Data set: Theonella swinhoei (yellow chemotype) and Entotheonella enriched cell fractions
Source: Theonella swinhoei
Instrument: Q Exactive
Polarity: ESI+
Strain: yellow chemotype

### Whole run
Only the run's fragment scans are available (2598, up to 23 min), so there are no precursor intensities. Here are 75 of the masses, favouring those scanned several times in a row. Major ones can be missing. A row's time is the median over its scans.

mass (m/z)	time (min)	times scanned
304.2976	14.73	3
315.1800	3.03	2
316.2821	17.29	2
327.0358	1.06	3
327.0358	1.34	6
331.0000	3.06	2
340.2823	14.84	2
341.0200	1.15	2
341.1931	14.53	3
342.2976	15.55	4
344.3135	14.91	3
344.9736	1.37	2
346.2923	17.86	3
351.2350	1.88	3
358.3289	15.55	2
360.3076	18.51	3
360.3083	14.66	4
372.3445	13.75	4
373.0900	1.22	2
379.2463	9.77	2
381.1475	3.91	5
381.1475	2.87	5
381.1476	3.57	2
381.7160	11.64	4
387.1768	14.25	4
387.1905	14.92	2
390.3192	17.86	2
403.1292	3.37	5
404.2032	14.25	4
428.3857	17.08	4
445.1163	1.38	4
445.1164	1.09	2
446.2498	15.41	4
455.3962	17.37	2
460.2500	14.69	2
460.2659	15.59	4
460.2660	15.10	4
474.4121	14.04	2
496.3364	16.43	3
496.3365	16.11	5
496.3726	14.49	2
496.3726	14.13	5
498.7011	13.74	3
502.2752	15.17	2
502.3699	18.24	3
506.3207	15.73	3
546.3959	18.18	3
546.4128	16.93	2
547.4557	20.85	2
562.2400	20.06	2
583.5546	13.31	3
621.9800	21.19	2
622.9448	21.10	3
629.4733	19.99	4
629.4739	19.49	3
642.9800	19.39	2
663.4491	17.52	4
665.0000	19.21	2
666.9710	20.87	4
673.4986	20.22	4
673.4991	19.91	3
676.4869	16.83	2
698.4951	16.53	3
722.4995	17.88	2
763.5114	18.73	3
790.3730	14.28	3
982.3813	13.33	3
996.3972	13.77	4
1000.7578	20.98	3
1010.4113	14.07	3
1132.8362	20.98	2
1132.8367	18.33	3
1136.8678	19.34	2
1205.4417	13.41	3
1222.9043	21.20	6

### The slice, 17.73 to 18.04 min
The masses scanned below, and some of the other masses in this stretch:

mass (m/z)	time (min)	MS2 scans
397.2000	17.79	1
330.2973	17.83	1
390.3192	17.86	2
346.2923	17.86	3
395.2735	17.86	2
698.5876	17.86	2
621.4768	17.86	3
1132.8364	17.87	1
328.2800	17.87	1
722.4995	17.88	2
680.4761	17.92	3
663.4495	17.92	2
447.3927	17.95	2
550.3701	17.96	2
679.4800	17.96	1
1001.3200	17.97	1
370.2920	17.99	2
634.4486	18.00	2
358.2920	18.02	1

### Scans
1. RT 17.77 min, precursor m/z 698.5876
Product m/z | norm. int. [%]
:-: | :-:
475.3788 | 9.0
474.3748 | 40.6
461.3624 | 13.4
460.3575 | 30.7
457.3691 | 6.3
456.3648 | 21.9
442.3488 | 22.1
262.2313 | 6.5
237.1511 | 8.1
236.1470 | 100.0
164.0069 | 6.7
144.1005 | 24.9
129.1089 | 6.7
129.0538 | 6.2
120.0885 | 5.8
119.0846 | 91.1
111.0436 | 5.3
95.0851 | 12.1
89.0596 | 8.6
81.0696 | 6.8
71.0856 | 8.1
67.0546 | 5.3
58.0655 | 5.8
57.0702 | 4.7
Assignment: DGTS or DGTA betaine lipid; DGTS 31:0; C41H79NO7; [M+H]+.
Annotated peaks: 57.0702 = C4H9+ | 58.0655 = C3H8N+ | 67.0546 = C5H7+ | 71.0856 = C5H11+ | 81.0696 = C6H9+ | 95.0851 = C7H11+ | 111.0436 = C6H7O2+ | 119.0846 = C9H11+ | 129.0538 = C6H9O3+ | 144.1005 = C7H14NO2+ | 236.1470 = C10H22NO5+ | 442.3488 = C25H48NO5+ | 456.3648 = C26H50NO5+ | 474.3748 = C26H52NO6+

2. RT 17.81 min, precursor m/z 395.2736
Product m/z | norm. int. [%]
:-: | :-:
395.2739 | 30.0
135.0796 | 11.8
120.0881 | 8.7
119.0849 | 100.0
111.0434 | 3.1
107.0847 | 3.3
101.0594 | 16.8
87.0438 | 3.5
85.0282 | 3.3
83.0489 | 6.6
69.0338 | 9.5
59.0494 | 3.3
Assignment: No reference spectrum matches. Tentative formulas, best first: C18H39N2O7+, score 0.09. Fragments with one fitting formula: 135.0796 C9H11O+, 119.0849 C9H11+, 101.0594 C5H9O2+, 83.0489 C5H7O+, 69.0338 C4H5O+.

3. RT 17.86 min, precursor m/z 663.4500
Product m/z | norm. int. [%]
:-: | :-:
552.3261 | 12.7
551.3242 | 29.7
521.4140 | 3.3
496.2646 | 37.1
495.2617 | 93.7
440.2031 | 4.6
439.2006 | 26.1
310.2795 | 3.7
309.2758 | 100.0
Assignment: Tentative composition C42H64O4P+.

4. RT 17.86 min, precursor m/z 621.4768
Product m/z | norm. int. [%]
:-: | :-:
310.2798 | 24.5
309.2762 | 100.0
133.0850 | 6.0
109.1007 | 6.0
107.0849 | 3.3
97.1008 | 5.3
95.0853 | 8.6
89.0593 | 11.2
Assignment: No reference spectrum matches. No confident formula. Fragments with one fitting formula: 109.1007 C8H13+, 97.1008 C7H13+, 95.0853 C7H11+, 89.0593 C4H9O2+.

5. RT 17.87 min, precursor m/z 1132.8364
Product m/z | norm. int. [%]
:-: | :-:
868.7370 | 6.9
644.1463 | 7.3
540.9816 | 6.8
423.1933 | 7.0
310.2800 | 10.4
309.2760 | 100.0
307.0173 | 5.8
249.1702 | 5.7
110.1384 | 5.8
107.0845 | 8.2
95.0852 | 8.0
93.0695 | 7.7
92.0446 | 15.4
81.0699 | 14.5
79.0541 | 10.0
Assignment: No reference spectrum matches. No confident formula. Fragments with one fitting formula: 107.0845 C8H11+, 95.0852 C7H11+, 93.0695 C7H9+, 81.0699 C6H9+, 79.0541 C6H7+.

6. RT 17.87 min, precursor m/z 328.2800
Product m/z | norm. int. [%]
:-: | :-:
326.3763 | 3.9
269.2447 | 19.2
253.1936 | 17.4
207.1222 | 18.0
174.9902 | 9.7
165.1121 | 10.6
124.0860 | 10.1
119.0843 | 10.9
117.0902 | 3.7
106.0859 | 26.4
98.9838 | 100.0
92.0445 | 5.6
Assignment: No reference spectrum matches. No confident formula. Fragments with one fitting formula: 124.0860 C6H10N3+, 119.0843 C9H11+, 106.0859 C4H12NO2+.

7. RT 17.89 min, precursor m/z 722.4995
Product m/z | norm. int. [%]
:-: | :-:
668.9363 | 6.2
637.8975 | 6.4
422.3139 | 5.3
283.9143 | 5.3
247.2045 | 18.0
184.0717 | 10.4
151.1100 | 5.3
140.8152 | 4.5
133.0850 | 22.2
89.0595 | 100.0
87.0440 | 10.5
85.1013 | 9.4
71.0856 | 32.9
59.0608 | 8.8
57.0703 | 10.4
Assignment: Tentatively CCCCCCCCCc1ccc(OCCOCCOCCOCCOCCOCCOCCOCCOCCOCCOCCO)cc1 or a related isomer (C37H68O12, [M+NH4]+). Estimated probability 0.52. Likely class: Phenol ethers.
Annotated peaks: 57.0703 = C4H9+ | 71.0856 = C5H11+ | 85.1013 = C6H13+ | 87.0440 = C4H7O2+ | 89.0595 = C4H9O2+ | 133.0850 = C6H13O3+ | 151.1100 = C10H15O+ | 247.2045 = C17H27O+
Structure candidates for C37H68O12 [M+NH4]+, most likely first: CCCCCCCCCc1ccc(OCCOCCOCCOCCOCCOCCOCCOCCOCCOCCOCCO)cc1: 0.37 | CCCCCCC(C)(C)c1ccc(OCCOCCOCCOCCOCCOCCOCCOCCOCCOCCOCCO)cc1: 0.11 | CCC(C)CCC(CC)c1ccc(OCCOCCOCCOCCOCCOCCOCCOCCOCCOCCOCCO)cc1: 0.06 | something else: 0.46

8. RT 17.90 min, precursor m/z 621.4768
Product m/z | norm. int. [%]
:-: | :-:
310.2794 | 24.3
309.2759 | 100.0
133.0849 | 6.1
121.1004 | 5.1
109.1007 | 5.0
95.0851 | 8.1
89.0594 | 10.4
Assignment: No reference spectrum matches. No confident formula. Fragments with one fitting formula: 121.1004 C9H13+, 109.1007 C8H13+, 95.0851 C7H11+, 89.0594 C4H9O2+.

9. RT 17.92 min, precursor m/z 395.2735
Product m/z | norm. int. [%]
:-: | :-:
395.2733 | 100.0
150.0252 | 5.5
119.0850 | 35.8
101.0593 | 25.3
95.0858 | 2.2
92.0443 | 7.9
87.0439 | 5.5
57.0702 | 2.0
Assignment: Likely formula C21H40O5 ([M+Na]+, ion C21H40NaO5+). Another ion of the same compound would help confirm this. Estimated probability 0.91.
Annotated peaks: 57.0702 = C4H9+ | 87.0439 = C4H7O2+ | 95.0858 = C7H11+ | 101.0593 = C5H9O2+ | 119.0850 = C9H11+ | 395.2733 = C21H40NaO5+ (precursor)

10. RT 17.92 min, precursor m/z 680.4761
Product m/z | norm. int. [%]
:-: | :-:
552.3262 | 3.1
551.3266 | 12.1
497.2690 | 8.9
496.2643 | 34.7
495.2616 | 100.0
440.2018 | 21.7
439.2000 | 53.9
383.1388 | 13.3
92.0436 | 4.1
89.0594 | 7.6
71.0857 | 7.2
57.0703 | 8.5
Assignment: Tentatively Tris(2,4-di-tert-butylphenyl)phosphate, CC(C)(C)c1ccc(OP(=O)(Oc2ccc(C(C)(C)C)cc2C(C)(C)C)Oc2ccc(C(C)(C)C)cc2C(C)(C)C)c(C(C)(C)C)c1 or a related isomer (C42H63O4P, [M+NH4]+). Estimated probability 0.61.
Annotated peaks: 57.0703 = C4H9+ | 71.0857 = C5H11+ | 383.1388 = C22H24O4P+ | 439.2000 = C26H32O4P+ | 495.2616 = C30H40O4P+ | 551.3266 = C34H48O4P+
Structure candidates for C42H63O4P [M+NH4]+, most likely first: Tris(2,4-di-tert-butylphenyl)phosphate, CC(C)(C)c1ccc(OP(=O)(Oc2ccc(C(C)(C)C)cc2C(C)(C)C)Oc2ccc(C(C)(C)C)cc2C(C)(C)C)c(C(C)(C)C)c1: 0.46 | tris(3,5-ditert-butylphenyl) phosphate, CC(C)(C)c1cc(OP(=O)(Oc2cc(C(C)(C)C)cc(C(C)(C)C)c2)Oc2cc(C(C)(C)C)cc(C(C)(C)C)c2)cc(C(C)(C)C)c1: 0.03 | something else: 0.51

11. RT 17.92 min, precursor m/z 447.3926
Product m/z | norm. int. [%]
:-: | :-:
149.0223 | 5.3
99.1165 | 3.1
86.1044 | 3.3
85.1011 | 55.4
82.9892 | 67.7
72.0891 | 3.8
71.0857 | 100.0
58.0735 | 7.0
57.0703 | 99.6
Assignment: Likely formula C26H55O3P ([M+H]+, ion C26H56O3P+). Estimated probability 0.88.
Annotated peaks: 57.0703 = C4H9+ | 71.0857 = C5H11+ | 82.9892 = H4O3P+ | 85.1011 = C6H13+

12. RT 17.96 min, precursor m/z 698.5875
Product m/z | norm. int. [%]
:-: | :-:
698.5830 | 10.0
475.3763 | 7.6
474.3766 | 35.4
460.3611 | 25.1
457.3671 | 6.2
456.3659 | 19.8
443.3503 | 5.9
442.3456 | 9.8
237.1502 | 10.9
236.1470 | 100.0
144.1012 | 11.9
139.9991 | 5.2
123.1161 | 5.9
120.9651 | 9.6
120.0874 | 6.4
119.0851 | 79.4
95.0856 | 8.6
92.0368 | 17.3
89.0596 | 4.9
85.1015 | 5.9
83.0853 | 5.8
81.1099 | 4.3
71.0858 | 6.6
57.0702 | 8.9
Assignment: Level 3: DGTS 31:0 | C41H79NO7 | [M+H]+.
Annotated peaks: 57.0702 = C4H9+ | 71.0858 = C5H11+ | 83.0853 = C6H11+ | 85.1015 = C6H13+ | 95.0856 = C7H11+ | 119.0851 = C9H11+ | 123.1161 = C9H15+ | 144.1012 = C7H14NO2+ | 236.1470 = C10H22NO5+ | 456.3659 = C26H50NO5+ | 460.3611 = C25H50NO6+ | 474.3766 = C26H52NO6+ | 698.5830 = C41H80NO7+ (precursor)

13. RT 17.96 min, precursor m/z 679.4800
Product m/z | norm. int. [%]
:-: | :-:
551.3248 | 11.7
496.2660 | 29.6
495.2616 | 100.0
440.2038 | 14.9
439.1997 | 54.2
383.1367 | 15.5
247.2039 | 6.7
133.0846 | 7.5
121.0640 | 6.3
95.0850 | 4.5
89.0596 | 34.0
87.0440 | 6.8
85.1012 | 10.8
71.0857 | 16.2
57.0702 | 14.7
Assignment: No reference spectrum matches. No confident formula. Fragments with one fitting formula: 121.0640 C8H9O+, 89.0596 C4H9O2+, 87.0440 C4H7O2+, 85.1012 C6H13+, 71.0857 C5H11+, 57.0702 C4H9+.

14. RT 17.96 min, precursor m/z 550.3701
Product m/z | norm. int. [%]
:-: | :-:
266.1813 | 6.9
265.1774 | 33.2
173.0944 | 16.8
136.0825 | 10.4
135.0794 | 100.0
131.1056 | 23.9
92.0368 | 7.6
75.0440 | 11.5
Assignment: [M+NH4]+ of C31H48O7; best candidate, uncertain: CCCCOCCOCC(O)COc1ccc(C(C)(C)c2ccc(OCC(O)COCCCC)cc2)cc1. Estimated probability 0.67. Likely class: Benzene and substituted derivatives.
Annotated peaks: 75.0440 = C3H7O2+ | 131.1056 = C7H15O2+ | 135.0794 = C9H11O+ | 173.0944 = C12H13O+ | 265.1774 = C16H25O3+
Structure candidates for C31H48O7 [M+NH4]+, most likely first: CCCCOCCOCC(O)COc1ccc(C(C)(C)c2ccc(OCC(O)COCCCC)cc2)cc1: 0.67 | something else: 0.33

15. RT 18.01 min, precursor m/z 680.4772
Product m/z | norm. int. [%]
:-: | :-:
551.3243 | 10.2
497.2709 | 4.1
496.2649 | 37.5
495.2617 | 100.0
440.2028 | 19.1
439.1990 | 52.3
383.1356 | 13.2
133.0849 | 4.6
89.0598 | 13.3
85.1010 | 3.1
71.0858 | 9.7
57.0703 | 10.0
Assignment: Tentatively Tris(2,4-di-tert-butylphenyl)phosphate, CC(C)(C)c1ccc(OP(=O)(Oc2ccc(C(C)(C)C)cc2C(C)(C)C)Oc2ccc(C(C)(C)C)cc2C(C)(C)C)c(C(C)(C)C)c1 or a related isomer (C42H63O4P, [M+NH4]+). Estimated probability 0.60.
Annotated peaks: 57.0703 = C4H9+ | 71.0858 = C5H11+ | 439.1990 = C26H32O4P+ | 495.2617 = C30H40O4P+ | 551.3243 = C34H48O4P+
Structure candidates for C42H63O4P [M+NH4]+, most likely first: Tris(2,4-di-tert-butylphenyl)phosphate, CC(C)(C)c1ccc(OP(=O)(Oc2ccc(C(C)(C)C)cc2C(C)(C)C)Oc2ccc(C(C)(C)C)cc2C(C)(C)C)c(C(C)(C)C)c1: 0.46 | tris(3,5-ditert-butylphenyl) phosphate, CC(C)(C)c1cc(OP(=O)(Oc2cc(C(C)(C)C)cc(C(C)(C)C)c2)Oc2cc(C(C)(C)C)cc(C(C)(C)C)c2)cc(C(C)(C)C)c1: 0.03 | something else: 0.51

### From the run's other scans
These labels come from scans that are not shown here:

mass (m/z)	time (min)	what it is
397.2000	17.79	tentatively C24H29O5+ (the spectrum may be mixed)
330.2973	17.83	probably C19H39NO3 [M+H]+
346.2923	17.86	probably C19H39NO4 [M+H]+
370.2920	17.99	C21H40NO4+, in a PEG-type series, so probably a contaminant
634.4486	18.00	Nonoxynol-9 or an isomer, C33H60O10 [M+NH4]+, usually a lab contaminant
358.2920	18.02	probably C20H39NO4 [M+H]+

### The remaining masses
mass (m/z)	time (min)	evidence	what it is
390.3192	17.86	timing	probably [M+NH4]+ of the molecule that gives 395.2735 (C21H40O5)
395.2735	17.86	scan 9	probably C21H40O5 [M+Na]+
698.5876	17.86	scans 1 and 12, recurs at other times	DGTS 31:0, C41H79NO7 [M+H]+ (perhaps background, or a peak's tail)
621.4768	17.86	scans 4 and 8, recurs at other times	unknown (perhaps background, or a peak's tail)
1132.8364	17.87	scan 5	unknown
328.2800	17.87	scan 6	unknown
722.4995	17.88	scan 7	tentatively CCCCCCCCCc1ccc(OCCOCCOCCOCCOCCOCCOCCOCCOCCOCCOCCO)cc1 or an isomer, C37H68O12 [M+NH4]+, usually a lab contaminant
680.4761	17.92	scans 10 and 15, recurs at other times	tentatively Tris(2,4-di-tert-butylphenyl)phosphate or an isomer, C42H63O4P [M+NH4]+, usually a lab contaminant (perhaps background, or a peak's tail)
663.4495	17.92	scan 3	tentatively C42H64O4P+
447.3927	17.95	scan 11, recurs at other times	probably C26H55O3P [M+H]+ (perhaps background, or a peak's tail)
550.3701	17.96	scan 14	tentatively CCCCOCCOCC(O)COc1ccc(C(C)(C)c2ccc(OCC(O)COCCCC)cc2)cc1, C31H48O7 [M+NH4]+, usually a lab contaminant
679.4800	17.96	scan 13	unknown
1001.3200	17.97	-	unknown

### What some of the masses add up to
- At 17.86 min, 2 masses probably come from one molecule, C21H40O5: 395.2735 [M+Na]+ and 390.3192 [M+NH4]+.